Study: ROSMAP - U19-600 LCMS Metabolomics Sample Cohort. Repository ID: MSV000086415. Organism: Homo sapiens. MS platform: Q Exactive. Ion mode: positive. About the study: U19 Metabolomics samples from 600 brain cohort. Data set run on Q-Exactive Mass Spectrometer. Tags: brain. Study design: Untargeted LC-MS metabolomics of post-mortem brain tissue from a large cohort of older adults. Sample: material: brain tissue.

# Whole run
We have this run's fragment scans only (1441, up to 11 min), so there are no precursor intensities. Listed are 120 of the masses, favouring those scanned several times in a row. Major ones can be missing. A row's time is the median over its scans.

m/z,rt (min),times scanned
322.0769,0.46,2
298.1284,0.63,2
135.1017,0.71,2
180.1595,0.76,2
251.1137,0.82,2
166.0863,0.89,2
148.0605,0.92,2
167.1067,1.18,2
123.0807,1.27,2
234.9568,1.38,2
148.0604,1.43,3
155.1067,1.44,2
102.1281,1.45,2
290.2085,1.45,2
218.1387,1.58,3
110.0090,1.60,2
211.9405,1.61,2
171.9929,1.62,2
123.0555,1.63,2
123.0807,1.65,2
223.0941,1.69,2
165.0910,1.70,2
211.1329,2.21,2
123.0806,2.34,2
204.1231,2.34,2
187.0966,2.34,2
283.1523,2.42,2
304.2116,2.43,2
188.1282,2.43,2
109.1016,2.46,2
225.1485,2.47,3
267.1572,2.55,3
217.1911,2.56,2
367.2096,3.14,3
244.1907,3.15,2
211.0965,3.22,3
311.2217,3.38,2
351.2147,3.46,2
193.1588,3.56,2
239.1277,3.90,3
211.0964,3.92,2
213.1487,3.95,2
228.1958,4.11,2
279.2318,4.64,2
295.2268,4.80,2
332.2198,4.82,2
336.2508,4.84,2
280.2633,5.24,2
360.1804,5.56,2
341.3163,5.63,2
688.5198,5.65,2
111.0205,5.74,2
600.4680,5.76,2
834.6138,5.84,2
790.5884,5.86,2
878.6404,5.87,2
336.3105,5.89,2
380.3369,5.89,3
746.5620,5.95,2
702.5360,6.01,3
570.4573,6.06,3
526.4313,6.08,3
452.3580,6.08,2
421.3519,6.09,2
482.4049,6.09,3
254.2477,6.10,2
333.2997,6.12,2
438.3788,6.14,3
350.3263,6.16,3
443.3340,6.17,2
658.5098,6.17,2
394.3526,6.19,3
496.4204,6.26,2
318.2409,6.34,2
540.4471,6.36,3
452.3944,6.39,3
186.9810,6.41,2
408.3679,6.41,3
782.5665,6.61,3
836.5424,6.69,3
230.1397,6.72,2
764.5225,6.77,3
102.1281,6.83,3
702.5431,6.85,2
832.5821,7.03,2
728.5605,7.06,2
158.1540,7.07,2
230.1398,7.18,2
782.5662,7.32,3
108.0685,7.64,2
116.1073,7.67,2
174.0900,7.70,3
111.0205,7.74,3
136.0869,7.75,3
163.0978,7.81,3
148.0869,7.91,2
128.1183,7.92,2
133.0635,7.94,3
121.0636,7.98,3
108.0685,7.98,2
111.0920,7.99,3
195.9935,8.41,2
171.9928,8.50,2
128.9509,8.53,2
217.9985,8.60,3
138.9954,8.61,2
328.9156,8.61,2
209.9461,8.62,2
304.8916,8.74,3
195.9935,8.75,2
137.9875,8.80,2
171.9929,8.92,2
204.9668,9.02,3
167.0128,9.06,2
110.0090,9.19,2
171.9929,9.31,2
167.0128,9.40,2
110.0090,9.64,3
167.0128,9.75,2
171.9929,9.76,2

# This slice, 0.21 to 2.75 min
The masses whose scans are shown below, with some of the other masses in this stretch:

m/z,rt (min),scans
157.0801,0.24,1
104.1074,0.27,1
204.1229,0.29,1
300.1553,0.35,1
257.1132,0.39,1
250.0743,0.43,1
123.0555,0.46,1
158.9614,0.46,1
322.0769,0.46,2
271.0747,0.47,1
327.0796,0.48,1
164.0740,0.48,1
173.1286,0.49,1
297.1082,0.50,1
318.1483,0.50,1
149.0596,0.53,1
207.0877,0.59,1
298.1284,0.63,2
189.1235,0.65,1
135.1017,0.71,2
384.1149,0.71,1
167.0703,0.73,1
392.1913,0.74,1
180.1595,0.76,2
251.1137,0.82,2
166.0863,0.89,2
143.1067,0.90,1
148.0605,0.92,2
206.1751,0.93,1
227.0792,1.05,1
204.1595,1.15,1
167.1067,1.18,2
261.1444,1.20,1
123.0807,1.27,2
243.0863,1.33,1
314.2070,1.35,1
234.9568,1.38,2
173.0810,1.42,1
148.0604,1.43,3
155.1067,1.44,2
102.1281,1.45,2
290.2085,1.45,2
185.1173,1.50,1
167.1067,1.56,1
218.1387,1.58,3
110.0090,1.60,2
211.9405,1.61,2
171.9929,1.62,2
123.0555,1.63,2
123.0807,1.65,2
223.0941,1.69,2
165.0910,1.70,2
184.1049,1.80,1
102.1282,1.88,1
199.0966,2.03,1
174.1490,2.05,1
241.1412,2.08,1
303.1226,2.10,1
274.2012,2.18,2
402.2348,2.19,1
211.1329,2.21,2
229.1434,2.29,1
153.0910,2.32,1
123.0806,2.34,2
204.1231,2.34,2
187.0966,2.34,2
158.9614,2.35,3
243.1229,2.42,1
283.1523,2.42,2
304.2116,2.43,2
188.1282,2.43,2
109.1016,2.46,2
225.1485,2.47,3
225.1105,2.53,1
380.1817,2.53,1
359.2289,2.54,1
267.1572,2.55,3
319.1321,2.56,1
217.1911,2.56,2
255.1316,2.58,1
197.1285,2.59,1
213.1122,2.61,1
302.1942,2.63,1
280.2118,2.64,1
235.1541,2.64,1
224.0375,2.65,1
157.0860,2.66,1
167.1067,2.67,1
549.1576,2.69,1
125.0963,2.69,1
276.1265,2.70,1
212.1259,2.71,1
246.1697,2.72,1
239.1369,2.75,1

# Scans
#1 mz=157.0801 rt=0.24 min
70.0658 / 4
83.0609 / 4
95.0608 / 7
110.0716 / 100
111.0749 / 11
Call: Likely histidine, NC(Cc1c[nH]cn1)C(=O)O (C6H9N3O2, [M+H]+). Estimated probability 0.85. Likely class: Carboxylic acids and derivatives. What was isolated is the M+1 isotope of that ion.

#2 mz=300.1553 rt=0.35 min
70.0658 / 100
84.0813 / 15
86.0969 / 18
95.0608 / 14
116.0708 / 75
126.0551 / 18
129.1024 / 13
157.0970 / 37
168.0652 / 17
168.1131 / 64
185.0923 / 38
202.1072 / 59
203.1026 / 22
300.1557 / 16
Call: Tentative composition C13H22N3O5+. Estimated probability 0.55.
Assigned peaks: 70.0658 C4H8N+ | 84.0813 C5H10N+ | 86.0969 C5H12N+ | 95.0608 C5H7N2+ | 116.0708 C5H10NO2+ | 126.0551 C6H8NO2+ | 129.1024 C6H13N2O+ | 157.0970 C7H13N2O2+ | 168.0652 C8H10NO3+ | 168.1131 C8H14N3O+ | 185.0923 C8H13N2O3+ | 202.1072 C9H16NO4+ | 203.1026 C8H15N2O4+ | 300.1557 C13H22N3O5+ precursor
Possible structures for C13H21N3O5 [M+H]+ (probability): Pro-Ser-Pro, O=C(NC(CO)C(=O)N1CCCC1C(=O)O)C1CCCN1: 32% | Ser-Pro-Pro, NC(CO)C(=O)N1CCCC1C(=O)N1CCCC1C(=O)O: 6% | none of these: 62%

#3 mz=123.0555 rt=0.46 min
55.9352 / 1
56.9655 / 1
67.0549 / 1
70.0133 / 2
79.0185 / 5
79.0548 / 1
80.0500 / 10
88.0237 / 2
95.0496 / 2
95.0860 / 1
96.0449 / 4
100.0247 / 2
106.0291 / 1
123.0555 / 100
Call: Likely Nicotinamide, NC(=O)c1cccnc1 (C6H6N2O, [M+H]+). Estimated probability 0.83. Likely class: Pyridines and derivatives.
Assigned peaks: 67.0549 C5H7+ | 79.0185 C5H3O+ | 80.0500 C5H6N+ | 96.0449 C5H6NO+ | 106.0291 C6H4NO+ | 123.0555 C6H7N2O+ precursor
Possible structures for C6H6N2O [M+H]+ (probability): Nicotinamide, NC(=O)c1cccnc1: 83% | none of these: 17%

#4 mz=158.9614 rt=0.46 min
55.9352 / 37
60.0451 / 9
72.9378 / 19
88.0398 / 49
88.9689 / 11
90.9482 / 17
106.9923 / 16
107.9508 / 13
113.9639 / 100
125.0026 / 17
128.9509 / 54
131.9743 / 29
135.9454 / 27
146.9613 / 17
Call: Reads as salt cluster ion. Estimated probability 0.80.

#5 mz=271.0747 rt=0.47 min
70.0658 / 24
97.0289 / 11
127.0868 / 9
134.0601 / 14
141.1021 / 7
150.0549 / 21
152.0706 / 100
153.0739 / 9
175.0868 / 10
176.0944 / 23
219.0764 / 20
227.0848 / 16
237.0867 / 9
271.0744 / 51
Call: C11H15N2O4S+; most likely C11H14N2O4S as [M+H]+. No structure assigned. Estimated probability 0.76.
Assigned peaks: 70.0658 C4H8N+ | 97.0289 C5H5O2+ | 127.0868 C6H11N2O+ | 134.0601 C8H8NO+ | 141.1021 C7H13N2O+ | 150.0549 C8H8NO2+ | 152.0706 C8H10NO2+ | 175.0868 C10H11N2O+ | 176.0944 C10H12N2O+• | 219.0764 C11H11N2O3+ | 227.0848 C10H15N2O2S+ | 237.0867 C11H13N2O4+ | 271.0744 C11H15N2O4S+ precursor
Possible structures for C11H14N2O4S [M+H]+ (probability): Cc1ncc(CO)c(C2NC(C(=O)O)CS2)c1O: 23% | Cc1ncc(CO)c(C=NC(CS)C(=O)O)c1O (in silico): 4% | none of these: 73%

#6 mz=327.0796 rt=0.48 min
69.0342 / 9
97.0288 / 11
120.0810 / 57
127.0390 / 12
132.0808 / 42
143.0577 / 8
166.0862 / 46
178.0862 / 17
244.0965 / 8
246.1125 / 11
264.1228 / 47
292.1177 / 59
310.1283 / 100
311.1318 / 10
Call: Composition C11H16N2NaO8+; not identified further. This scan alone may not settle the call. Some main peaks are unassigned, so the spectrum may be mixed.

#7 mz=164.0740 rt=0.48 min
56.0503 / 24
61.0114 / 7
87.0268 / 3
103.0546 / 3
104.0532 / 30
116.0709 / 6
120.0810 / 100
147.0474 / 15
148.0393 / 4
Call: Composition C6H14NO2S+; not identified further.

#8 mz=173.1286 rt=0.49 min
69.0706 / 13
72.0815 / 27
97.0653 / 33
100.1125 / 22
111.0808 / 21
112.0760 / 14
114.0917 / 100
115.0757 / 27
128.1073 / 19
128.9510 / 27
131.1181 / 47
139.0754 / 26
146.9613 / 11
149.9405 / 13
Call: Tentatively N-(4-acetamidobutyl)acetamide, CC(=O)NCCCCNC(C)=O (C8H16N2O2, [M+H]+). Estimated probability 0.55. Likely class: Carboxylic acids and derivatives.
Assigned peaks: 69.0706 C5H9+ | 72.0815 C4H10N+ | 97.0653 C6H9O+ | 100.1125 C6H14N+ | 111.0808 C7H11O+ | 112.0760 C6H10NO+ | 114.0917 C6H12NO+ | 115.0757 C6H11O2+ | 128.1073 C7H14NO+ | 131.1181 C6H15N2O+
Possible structures for C8H16N2O2 [M+H]+ (probability): N-(4-acetamidobutyl)acetamide, CC(=O)NCCCCNC(C)=O: 55% | none of these: 45%

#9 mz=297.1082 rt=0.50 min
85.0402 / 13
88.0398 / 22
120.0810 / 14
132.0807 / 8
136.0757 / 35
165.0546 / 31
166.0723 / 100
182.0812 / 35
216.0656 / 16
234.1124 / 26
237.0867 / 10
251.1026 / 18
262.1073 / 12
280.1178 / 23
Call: [M+H]+ of C13H16N2O6; a weak lead is Aspartyltyrosine, NC(CC(=O)O)C(=O)NC(Cc1ccc(O)cc1)C(=O)O or something close to it. Estimated probability 0.61. Likely class: Carboxylic acids and derivatives.
Assigned peaks: 85.0402 C3H5N2O+ | 88.0398 C3H6NO2+ | 120.0810 C8H10N+ | 132.0807 C9H10N+ | 136.0757 C8H10NO+ | 165.0546 C9H9O3+ | 166.0723 C5H12NO5+ | 182.0812 C9H12NO3+ | 216.0656 C12H10NO3+ | 237.0867 C11H13N2O4+ | 251.1026 C12H15N2O4+

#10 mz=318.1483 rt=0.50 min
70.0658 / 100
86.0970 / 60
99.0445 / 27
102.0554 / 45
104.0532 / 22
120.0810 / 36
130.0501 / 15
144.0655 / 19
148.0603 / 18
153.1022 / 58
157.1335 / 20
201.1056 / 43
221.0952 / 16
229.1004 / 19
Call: [M+H]+ of C13H23N3O4S; a weak lead is Pro-Met-Ala, CSCCC(NC(=O)C1CCCN1)C(=O)NC(C)C(=O)O or something close to it. Estimated probability 0.62. Likely class: Carboxylic acids and derivatives.
Assigned peaks: 70.0658 C4H8N+ | 86.0970 C5H12N+ | 99.0445 C5H7O2+ | 102.0554 C4H8NO2+ | 104.0532 C4H10NS+ | 120.0810 C8H10N+ | 130.0501 C5H8NO3+ | 144.0655 C6H10NO3+ | 148.0603 C5H10NO4+ | 153.1022 C8H13N2O+ | 157.1335 C8H17N2O+ | 201.1056 C9H17N2OS+ | 221.0952 C8H17N2O3S+ | 229.1004 C10H17N2O2S+

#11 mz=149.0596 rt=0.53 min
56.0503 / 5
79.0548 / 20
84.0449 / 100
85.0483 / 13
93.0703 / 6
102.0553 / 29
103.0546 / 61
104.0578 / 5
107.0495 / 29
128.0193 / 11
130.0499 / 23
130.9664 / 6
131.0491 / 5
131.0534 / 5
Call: C9H9O2+; most likely C9H8O2 as [M+H]+. No structure assigned. Some main peaks are unassigned, so the spectrum may be mixed.

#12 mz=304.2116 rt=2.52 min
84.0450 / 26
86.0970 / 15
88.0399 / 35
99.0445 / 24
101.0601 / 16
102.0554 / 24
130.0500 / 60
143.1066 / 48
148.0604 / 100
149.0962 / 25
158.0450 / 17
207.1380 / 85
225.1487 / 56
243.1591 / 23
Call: Tentative composition C15H30NO5+. Estimated probability 0.52.
Assigned peaks: 84.0450 C4H6NO+ | 86.0970 C5H12N+ | 88.0399 C3H6NO2+ | 99.0445 C5H7O2+ | 101.0601 C5H9O2+ | 102.0554 C4H8NO2+ | 130.0500 C5H8NO3+ | 143.1066 C8H15O2+ | 148.0604 C5H10NO4+ | 149.0962 C10H13O+ | 158.0450 C6H8NO4+ | 207.1380 C13H19O2+ | 225.1487 C13H21O3+ | 243.1591 C13H23O4+

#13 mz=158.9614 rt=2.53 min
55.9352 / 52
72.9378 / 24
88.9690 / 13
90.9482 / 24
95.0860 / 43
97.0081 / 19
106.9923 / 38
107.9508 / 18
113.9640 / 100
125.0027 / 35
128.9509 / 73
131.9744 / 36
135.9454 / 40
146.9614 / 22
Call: Reads as salt cluster ion. Estimated probability 0.80.

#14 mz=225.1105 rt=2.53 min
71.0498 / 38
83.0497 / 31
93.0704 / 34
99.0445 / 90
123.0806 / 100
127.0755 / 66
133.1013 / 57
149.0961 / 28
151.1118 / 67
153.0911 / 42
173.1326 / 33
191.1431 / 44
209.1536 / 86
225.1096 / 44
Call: Tentative composition C10H18NaO4+. The call may need more than this one scan. Estimated probability 0.55.
Assigned peaks: 71.0498 C4H7O+ | 83.0497 C5H7O+ | 93.0704 C7H9+ | 99.0445 C5H7O2+ | 123.0806 C8H11O+ | 127.0755 C7H11O2+ | 133.1013 C10H13+ | 149.0961 C10H13O+ | 151.1118 C10H15O+ | 153.0911 C9H13O2+ | 225.1096 C10H18NaO4+ precursor

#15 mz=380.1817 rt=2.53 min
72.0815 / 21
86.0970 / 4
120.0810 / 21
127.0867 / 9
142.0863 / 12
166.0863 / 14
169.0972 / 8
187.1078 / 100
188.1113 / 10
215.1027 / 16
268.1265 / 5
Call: [M+H]+ of C18H25N3O6; a weak lead is Asp-Val-Phe, CC(C)C(NC(=O)C(N)CC(=O)O)C(=O)NC(Cc1ccccc1)C(=O)O or something close to it. Estimated probability 0.68. Likely class: Polypeptides.
Assigned peaks: 72.0815 C4H10N+ | 120.0810 C8H10N+ | 127.0867 C6H11N2O+ | 142.0863 C7H12NO2+ | 166.0863 C9H12NO2+ | 169.0972 C8H13N2O2+ | 187.1078 C8H15N2O3+ | 215.1027 C9H15N2O4+

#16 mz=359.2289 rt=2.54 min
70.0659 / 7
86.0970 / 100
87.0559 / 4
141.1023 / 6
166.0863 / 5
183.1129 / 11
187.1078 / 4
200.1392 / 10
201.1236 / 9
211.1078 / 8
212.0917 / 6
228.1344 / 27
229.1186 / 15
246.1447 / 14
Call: [M+H]+ of C16H30N4O5; a weak lead is Leu-Asn-Ile, CCC(C)C(NC(=O)C(CC(N)=O)NC(=O)C(N)CC(C)C)C(=O)O or something close to it. Estimated probability 0.52.
Assigned peaks: 70.0659 C4H8N+ | 86.0970 C5H12N+ | 87.0559 C3H7N2O+ | 141.1023 C7H13N2O+ | 166.0863 C9H12NO2+ | 183.1129 C9H15N2O2+ | 187.1078 C8H15N2O3+ | 200.1392 C9H18N3O2+ | 201.1236 C9H17N2O3+ | 211.1078 C10H15N2O3+ | 212.0917 C10H14NO4+ | 228.1344 C10H18N3O3+ | 229.1186 C10H17N2O4+ | 246.1447 C10H20N3O4+
Possible structures for C16H30N4O5 [M+H]+ (probability): Leu-Asn-Ile, CCC(C)C(NC(=O)C(CC(N)=O)NC(=O)C(N)CC(C)C)C(=O)O: 17% | Ile-Asn-Ile, CCC(C)C(N)C(=O)NC(CC(N)=O)C(=O)NC(C(=O)O)C(C)CC: 12% | Ile-Asn-Leu, CCC(C)C(N)C(=O)NC(CC(N)=O)C(=O)NC(CC(C)C)C(=O)O: 7% | Leu-Asn-Leu, CC(C)CC(N)C(=O)NC(CC(N)=O)C(=O)NC(CC(C)C)C(=O)O: 6% | none of these: 58%

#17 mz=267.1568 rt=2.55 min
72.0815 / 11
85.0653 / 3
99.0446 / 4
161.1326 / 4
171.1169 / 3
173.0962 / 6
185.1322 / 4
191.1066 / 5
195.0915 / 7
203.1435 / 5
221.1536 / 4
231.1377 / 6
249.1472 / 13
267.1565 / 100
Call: C13H24NaO4+; most likely C13H24O4 as [M+Na]+. No structure assigned. This scan alone may not settle the call. Estimated probability 0.75.
Assigned peaks: 85.0653 C5H9O+ | 99.0446 C5H7O2+ | 161.1326 C12H17+ | 171.1169 C13H15+ | 249.1472 C13H22NaO3+ | 267.1565 C13H24NaO4+ precursor

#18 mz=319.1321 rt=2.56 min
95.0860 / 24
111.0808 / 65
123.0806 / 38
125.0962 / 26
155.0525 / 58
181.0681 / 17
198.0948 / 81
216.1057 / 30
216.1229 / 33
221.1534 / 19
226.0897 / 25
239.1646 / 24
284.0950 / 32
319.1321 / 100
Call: Tentative composition C13H23N2O5S+. Estimated probability 0.61.
Assigned peaks: 95.0860 C7H11+ | 111.0808 C7H11O+ | 123.0806 C8H11O+ | 125.0962 C8H13O+ | 155.0525 C8H11OS+ | 181.0681 C10H13OS+ | 198.0948 C10H16NOS+ | 216.1057 C10H18NO2S+ | 216.1229 C10H18NO4+ | 226.0897 C11H16NO2S+ | 284.0950 C13H18NO4S+ | 319.1321 C13H23N2O5S+ precursor
Possible structures for C13H22N2O5S [M+H]+ (probability): O=C(O)CCCCCCC1NC(C(=O)NCC(=O)O)CS1 (in silico): 12% | none of these: 88%

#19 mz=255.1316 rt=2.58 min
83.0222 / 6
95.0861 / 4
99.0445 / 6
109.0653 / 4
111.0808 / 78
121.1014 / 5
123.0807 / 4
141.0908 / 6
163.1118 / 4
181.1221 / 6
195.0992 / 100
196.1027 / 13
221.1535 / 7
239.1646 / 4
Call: Small ions: 111.0808 C7H11O+, 99.0445 C5H7O2+. No formula scored well. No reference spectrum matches.

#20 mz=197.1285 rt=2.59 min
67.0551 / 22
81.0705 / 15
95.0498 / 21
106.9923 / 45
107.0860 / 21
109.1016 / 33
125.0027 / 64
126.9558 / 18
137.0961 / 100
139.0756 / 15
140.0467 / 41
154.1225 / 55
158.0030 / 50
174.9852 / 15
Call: Tentative composition C10H17N2O2+. Estimated probability 0.76.
Assigned peaks: 67.0551 C5H7+ | 81.0705 C6H9+ | 95.0498 C6H7O+ | 107.0860 C8H11+ | 109.1016 C8H13+ | 137.0961 C9H13O+ | 139.0756 C8H11O2+ | 154.1225 C9H16NO+

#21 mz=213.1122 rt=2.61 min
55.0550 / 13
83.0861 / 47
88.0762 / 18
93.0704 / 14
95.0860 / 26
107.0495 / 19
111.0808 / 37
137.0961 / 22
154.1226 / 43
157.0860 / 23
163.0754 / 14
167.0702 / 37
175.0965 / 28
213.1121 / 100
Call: C11H17O4+; most likely C11H16O4 as [M+H]+. No structure assigned. Estimated probability 0.83.
Assigned peaks: 55.0550 C4H7+ | 83.0861 C6H11+ | 93.0704 C7H9+ | 95.0860 C7H11+ | 107.0495 C7H7O+ | 111.0808 C7H11O+ | 137.0961 C9H13O+ | 157.0860 C8H13O3+ | 163.0754 C10H11O2+ | 167.0702 C9H11O3+ | 175.0965 C8H15O4+ | 213.1121 C11H17O4+ precursor

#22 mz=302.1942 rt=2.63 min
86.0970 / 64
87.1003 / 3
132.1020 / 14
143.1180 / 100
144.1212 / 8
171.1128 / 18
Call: Small ions: 143.1180 C7H15N2O+, 132.1020 C6H14NO2+, 86.0970 C5H12N+. Often a marker: 86.0970 (leucine or isoleucine immonium); isomers are possible. No formula scored well. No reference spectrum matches.

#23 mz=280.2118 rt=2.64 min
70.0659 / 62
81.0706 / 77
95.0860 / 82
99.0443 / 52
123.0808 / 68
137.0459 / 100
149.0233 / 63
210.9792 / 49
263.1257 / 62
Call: Tentative composition C13H30NO5+. Another ion of the same compound would help confirm this. Estimated probability 0.88.
Assigned peaks: 70.0659 C4H8N+ | 81.0706 C6H9+ | 95.0860 C7H11+ | 99.0443 C5H7O2+ | 123.0808 C8H11O+

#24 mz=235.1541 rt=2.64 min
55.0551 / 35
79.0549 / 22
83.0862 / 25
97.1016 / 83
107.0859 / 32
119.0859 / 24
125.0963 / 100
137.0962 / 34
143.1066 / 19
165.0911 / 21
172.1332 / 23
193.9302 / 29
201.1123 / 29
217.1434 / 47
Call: Tentatively the lipid MG 8:0;O (C11H22O5, [M+H]+). Estimated probability 0.80.
Assigned peaks: 55.0551 C4H7+ | 79.0549 C6H7+ | 83.0862 C6H11+ | 97.1016 C7H13+ | 107.0859 C8H11+ | 119.0859 C9H11+ | 125.0963 C8H13O+ | 137.0962 C9H13O+ | 143.1066 C8H15O2+ | 165.0911 C10H13O2+ | 201.1123 C10H17O4+ | 217.1434 C11H21O4+

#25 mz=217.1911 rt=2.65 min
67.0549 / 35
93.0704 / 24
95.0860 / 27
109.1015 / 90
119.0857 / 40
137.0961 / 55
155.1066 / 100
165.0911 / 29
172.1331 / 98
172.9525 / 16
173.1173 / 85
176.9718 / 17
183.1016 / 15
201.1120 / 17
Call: Tentative composition C11H25N2O2+. Another ion of the same compound would help confirm this. Some main peaks are unassigned, so the spectrum may be mixed.

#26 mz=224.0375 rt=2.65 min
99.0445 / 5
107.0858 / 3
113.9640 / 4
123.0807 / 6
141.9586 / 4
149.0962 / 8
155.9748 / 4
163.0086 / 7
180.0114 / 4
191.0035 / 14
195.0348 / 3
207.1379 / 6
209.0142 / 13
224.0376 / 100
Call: C10H10NO3S+; most likely C10H9NO3S as [M+H]+. No structure assigned. Estimated probability 0.85.
Assigned peaks: 99.0445 C5H7O2+ | 113.9640 C3NO2S+ | 163.0086 C8H5NOS+• | 180.0114 C8H6NO2S+ | 191.0035 C9H5NO2S+• | 195.0348 C9H9NO2S+• | 209.0142 C9H7NO3S+• | 224.0376 C10H10NO3S+ precursor

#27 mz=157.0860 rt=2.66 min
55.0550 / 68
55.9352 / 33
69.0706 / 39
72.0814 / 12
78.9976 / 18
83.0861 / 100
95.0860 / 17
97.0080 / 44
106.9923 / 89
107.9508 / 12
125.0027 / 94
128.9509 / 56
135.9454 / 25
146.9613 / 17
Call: C8H13O3+; most likely C8H12O3 as [M+H]+. No structure assigned. Some main peaks are unassigned, so the spectrum may be mixed.

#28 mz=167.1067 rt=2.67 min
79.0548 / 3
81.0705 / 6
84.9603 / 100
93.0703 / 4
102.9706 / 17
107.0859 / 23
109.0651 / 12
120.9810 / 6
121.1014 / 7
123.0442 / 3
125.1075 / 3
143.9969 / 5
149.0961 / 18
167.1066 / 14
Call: C10H15O2+; most likely C10H14O2 as [M+H]+. No structure assigned.

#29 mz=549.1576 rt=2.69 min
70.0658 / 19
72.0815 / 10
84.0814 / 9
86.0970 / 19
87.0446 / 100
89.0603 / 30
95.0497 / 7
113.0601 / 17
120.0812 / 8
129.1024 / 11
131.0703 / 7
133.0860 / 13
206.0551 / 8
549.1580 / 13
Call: Small ions: 133.0860 C6H13O3+, 131.0703 C6H11O3+, 129.1024 C6H13N2O+, 120.0812 C8H10N+, 113.0601 C6H9O2+, 95.0497 C6H7O+, 89.0603 C4H9O2+, 87.0446 C4H7O2+, 86.0970 C5H12N+, 84.0814 C5H10N+. Often a marker: 89.0603 (polyethylene glycol unit), 86.0970 (leucine or isoleucine immonium); isomers are possible. No formula scored well. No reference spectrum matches.

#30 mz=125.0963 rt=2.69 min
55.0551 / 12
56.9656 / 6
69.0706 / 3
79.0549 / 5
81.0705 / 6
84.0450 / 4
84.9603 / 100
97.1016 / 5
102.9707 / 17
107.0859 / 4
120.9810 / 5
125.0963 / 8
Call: Tentative composition C8H13O+. Possibly formed in the source. Some main peaks are unassigned, so the spectrum may be mixed.

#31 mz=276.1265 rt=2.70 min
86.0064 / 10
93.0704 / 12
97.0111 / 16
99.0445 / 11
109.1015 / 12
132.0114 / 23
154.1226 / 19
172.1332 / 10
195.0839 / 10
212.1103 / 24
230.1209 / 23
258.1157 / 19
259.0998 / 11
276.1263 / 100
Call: Tentatively 2-(7-carboxyheptyl)-1,3-thiazolidine-4-carboxylic acid, O=C(O)CCCCCCCC1NC(C(=O)O)CS1 (C12H21NO4S, [M+H]+). Estimated probability 0.68. Likely class: Carboxylic acids and derivatives.
Assigned peaks: 86.0064 C3H4NS+ | 93.0704 C7H9+ | 97.0111 C5H5S+ | 99.0445 C5H7O2+ | 109.1015 C8H13+ | 132.0114 C4H6NO2S+ | 154.1226 C9H16NO+ | 172.1332 C9H18NO2+ | 195.0839 C11H15OS+ | 212.1103 C11H18NOS+ | 230.1209 C11H20NO2S+ | 258.1157 C12H20NO3S+ | 259.0998 C12H19O4S+ | 276.1263 C12H22NO4S+ precursor
Possible structures for C12H21NO4S [M+H]+ (probability): 2-(7-carboxyheptyl)-1,3-thiazolidine-4-carboxylic acid, O=C(O)CCCCCCCC1NC(C(=O)O)CS1: 68% | none of these: 32%

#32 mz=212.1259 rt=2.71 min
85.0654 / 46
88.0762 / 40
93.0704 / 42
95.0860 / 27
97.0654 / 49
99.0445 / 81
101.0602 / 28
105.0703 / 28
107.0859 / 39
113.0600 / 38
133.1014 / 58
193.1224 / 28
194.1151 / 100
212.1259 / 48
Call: Losses from the precursor: H2O to 194.1151. Small ions: 101.0602 C5H9O2+, 88.0762 C4H10NO+, 85.0654 C5H9O+. No formula scored well. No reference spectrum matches.

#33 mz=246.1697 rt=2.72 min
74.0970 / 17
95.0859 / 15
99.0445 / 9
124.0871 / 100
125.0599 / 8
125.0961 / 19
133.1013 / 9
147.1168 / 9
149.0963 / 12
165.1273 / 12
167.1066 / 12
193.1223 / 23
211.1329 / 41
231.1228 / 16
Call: C12H24NO4+; most likely C12H20O4 as [M+NH4]+. No structure assigned. Estimated probability 0.75.
Assigned peaks: 95.0859 C7H11+ | 99.0445 C5H7O2+ | 125.0599 C7H9O2+ | 125.0961 C8H13O+ | 133.1013 C10H13+ | 147.1168 C11H15+ | 149.0963 C10H13O+ | 165.1273 C11H17O+ | 167.1066 C10H15O2+ | 193.1223 C12H17O2+ | 211.1329 C12H19O3+

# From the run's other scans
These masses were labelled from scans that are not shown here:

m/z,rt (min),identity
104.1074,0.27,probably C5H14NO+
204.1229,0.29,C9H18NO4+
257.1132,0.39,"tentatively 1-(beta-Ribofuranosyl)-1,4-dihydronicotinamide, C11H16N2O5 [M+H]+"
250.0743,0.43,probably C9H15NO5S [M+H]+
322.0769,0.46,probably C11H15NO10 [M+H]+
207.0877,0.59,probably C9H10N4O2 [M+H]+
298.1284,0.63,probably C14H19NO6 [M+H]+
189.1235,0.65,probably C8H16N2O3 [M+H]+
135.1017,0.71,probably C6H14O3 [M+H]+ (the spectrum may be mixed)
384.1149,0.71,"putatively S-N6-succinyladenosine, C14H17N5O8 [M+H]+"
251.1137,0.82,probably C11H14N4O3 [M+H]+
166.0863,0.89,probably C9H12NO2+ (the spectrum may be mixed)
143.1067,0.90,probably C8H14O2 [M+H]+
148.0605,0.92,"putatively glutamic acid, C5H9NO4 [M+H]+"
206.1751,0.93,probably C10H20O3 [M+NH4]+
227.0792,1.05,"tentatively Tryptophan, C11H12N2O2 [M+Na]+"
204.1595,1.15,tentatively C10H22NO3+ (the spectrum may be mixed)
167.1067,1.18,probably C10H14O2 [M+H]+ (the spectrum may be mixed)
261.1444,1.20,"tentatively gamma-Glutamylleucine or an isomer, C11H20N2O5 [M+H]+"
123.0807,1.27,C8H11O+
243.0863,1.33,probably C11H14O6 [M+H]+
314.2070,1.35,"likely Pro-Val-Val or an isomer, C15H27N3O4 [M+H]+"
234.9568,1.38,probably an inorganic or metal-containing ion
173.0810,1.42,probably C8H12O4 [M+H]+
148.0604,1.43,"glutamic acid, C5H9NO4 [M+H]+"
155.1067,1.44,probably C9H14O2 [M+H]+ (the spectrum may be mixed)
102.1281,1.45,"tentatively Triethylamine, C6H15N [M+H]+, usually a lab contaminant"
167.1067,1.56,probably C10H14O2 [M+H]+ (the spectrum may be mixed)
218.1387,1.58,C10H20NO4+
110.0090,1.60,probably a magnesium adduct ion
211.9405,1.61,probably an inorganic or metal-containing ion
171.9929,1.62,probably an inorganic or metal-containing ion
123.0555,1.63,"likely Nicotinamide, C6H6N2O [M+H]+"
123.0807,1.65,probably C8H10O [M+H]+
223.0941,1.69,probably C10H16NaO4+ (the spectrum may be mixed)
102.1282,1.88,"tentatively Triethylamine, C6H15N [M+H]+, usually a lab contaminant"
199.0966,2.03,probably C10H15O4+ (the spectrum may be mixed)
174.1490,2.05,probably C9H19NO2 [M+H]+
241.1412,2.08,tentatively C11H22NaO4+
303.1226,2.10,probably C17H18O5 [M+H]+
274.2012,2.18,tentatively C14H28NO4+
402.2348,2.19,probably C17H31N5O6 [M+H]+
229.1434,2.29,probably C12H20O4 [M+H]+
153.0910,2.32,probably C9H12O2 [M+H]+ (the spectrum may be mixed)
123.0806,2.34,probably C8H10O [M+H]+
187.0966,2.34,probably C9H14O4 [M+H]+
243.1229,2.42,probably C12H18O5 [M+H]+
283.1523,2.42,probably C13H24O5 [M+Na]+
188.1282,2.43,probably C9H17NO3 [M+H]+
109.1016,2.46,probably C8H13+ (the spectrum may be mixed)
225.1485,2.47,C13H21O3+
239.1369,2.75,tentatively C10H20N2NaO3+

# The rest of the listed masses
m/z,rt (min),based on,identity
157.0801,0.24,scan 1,perhaps an isotope peak of C6H10N3O2+
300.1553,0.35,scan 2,tentatively C13H22N3O5+
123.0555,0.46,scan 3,"likely Nicotinamide, C6H6N2O [M+H]+"
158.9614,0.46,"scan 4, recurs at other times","probably a salt cluster ion (perhaps background, or a peak's tail)"
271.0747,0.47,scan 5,probably C11H14N2O4S [M+H]+
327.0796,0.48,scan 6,probably C11H16N2NaO8+ (the spectrum may be mixed)
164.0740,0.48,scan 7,probably C6H14NO2S+
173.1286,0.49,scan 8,"tentatively N-(4-acetamidobutyl)acetamide, C8H16N2O2 [M+H]+"
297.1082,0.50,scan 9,"tentatively Aspartyltyrosine or an isomer, C13H16N2O6 [M+H]+"
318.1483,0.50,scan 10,"tentatively Pro-Met-Ala or an isomer, C13H23N3O4S [M+H]+"
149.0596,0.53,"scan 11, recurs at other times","probably C9H8O2 [M+H]+ (the spectrum may be mixed) (perhaps background, or a peak's tail)"
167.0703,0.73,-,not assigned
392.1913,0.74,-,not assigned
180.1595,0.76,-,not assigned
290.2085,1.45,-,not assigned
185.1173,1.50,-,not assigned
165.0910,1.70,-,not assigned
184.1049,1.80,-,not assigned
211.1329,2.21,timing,probably [M+H-H2O]+ of the molecule that gives 229.1434 (C12H20O4)
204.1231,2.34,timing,probably [M+NH4]+ of the molecule that gives 187.0966 (C9H14O4)
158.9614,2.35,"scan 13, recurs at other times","probably a salt cluster ion (perhaps background, or a peak's tail)"
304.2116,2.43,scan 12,tentatively C15H30NO5+
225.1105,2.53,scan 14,tentatively C10H18NaO4+
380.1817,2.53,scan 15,"tentatively Asp-Val-Phe or an isomer, C18H25N3O6 [M+H]+"
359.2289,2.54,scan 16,"tentatively Leu-Asn-Ile or an isomer, C16H30N4O5 [M+H]+"
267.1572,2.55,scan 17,probably C13H24O4 [M+Na]+
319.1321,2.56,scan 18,tentatively C13H23N2O5S+
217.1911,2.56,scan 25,tentatively C11H25N2O2+ (the spectrum may be mixed)
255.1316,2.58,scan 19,not assigned
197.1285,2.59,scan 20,tentatively C10H17N2O2+
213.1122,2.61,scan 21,probably C11H16O4 [M+H]+
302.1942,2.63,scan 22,not assigned
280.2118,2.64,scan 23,tentatively C13H30NO5+
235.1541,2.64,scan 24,"tentatively MG 8:0;O, C11H22O5 [M+H]+"
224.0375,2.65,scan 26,probably C10H9NO3S [M+H]+
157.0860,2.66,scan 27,probably C8H12O3 [M+H]+ (the spectrum may be mixed)
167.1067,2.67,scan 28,probably C10H14O2 [M+H]+
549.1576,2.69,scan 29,not assigned
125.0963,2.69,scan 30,tentatively C8H13O+ (the spectrum may be mixed)
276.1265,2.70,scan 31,"tentatively 2-(7-carboxyheptyl)-1,3-thiazolidine-4-carboxylic acid, C12H21NO4S [M+H]+"
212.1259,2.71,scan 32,not assigned
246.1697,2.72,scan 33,probably C12H20O4 [M+NH4]+

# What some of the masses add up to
- At 2.29 min, 2 masses probably come from one molecule, C12H20O4: 229.1434 [M+H]+ and 211.1329 [M+H-H2O]+.
- At 2.34 min, 2 masses probably come from one molecule, C9H14O4: 187.0966 [M+H]+ and 204.1231 [M+NH4]+.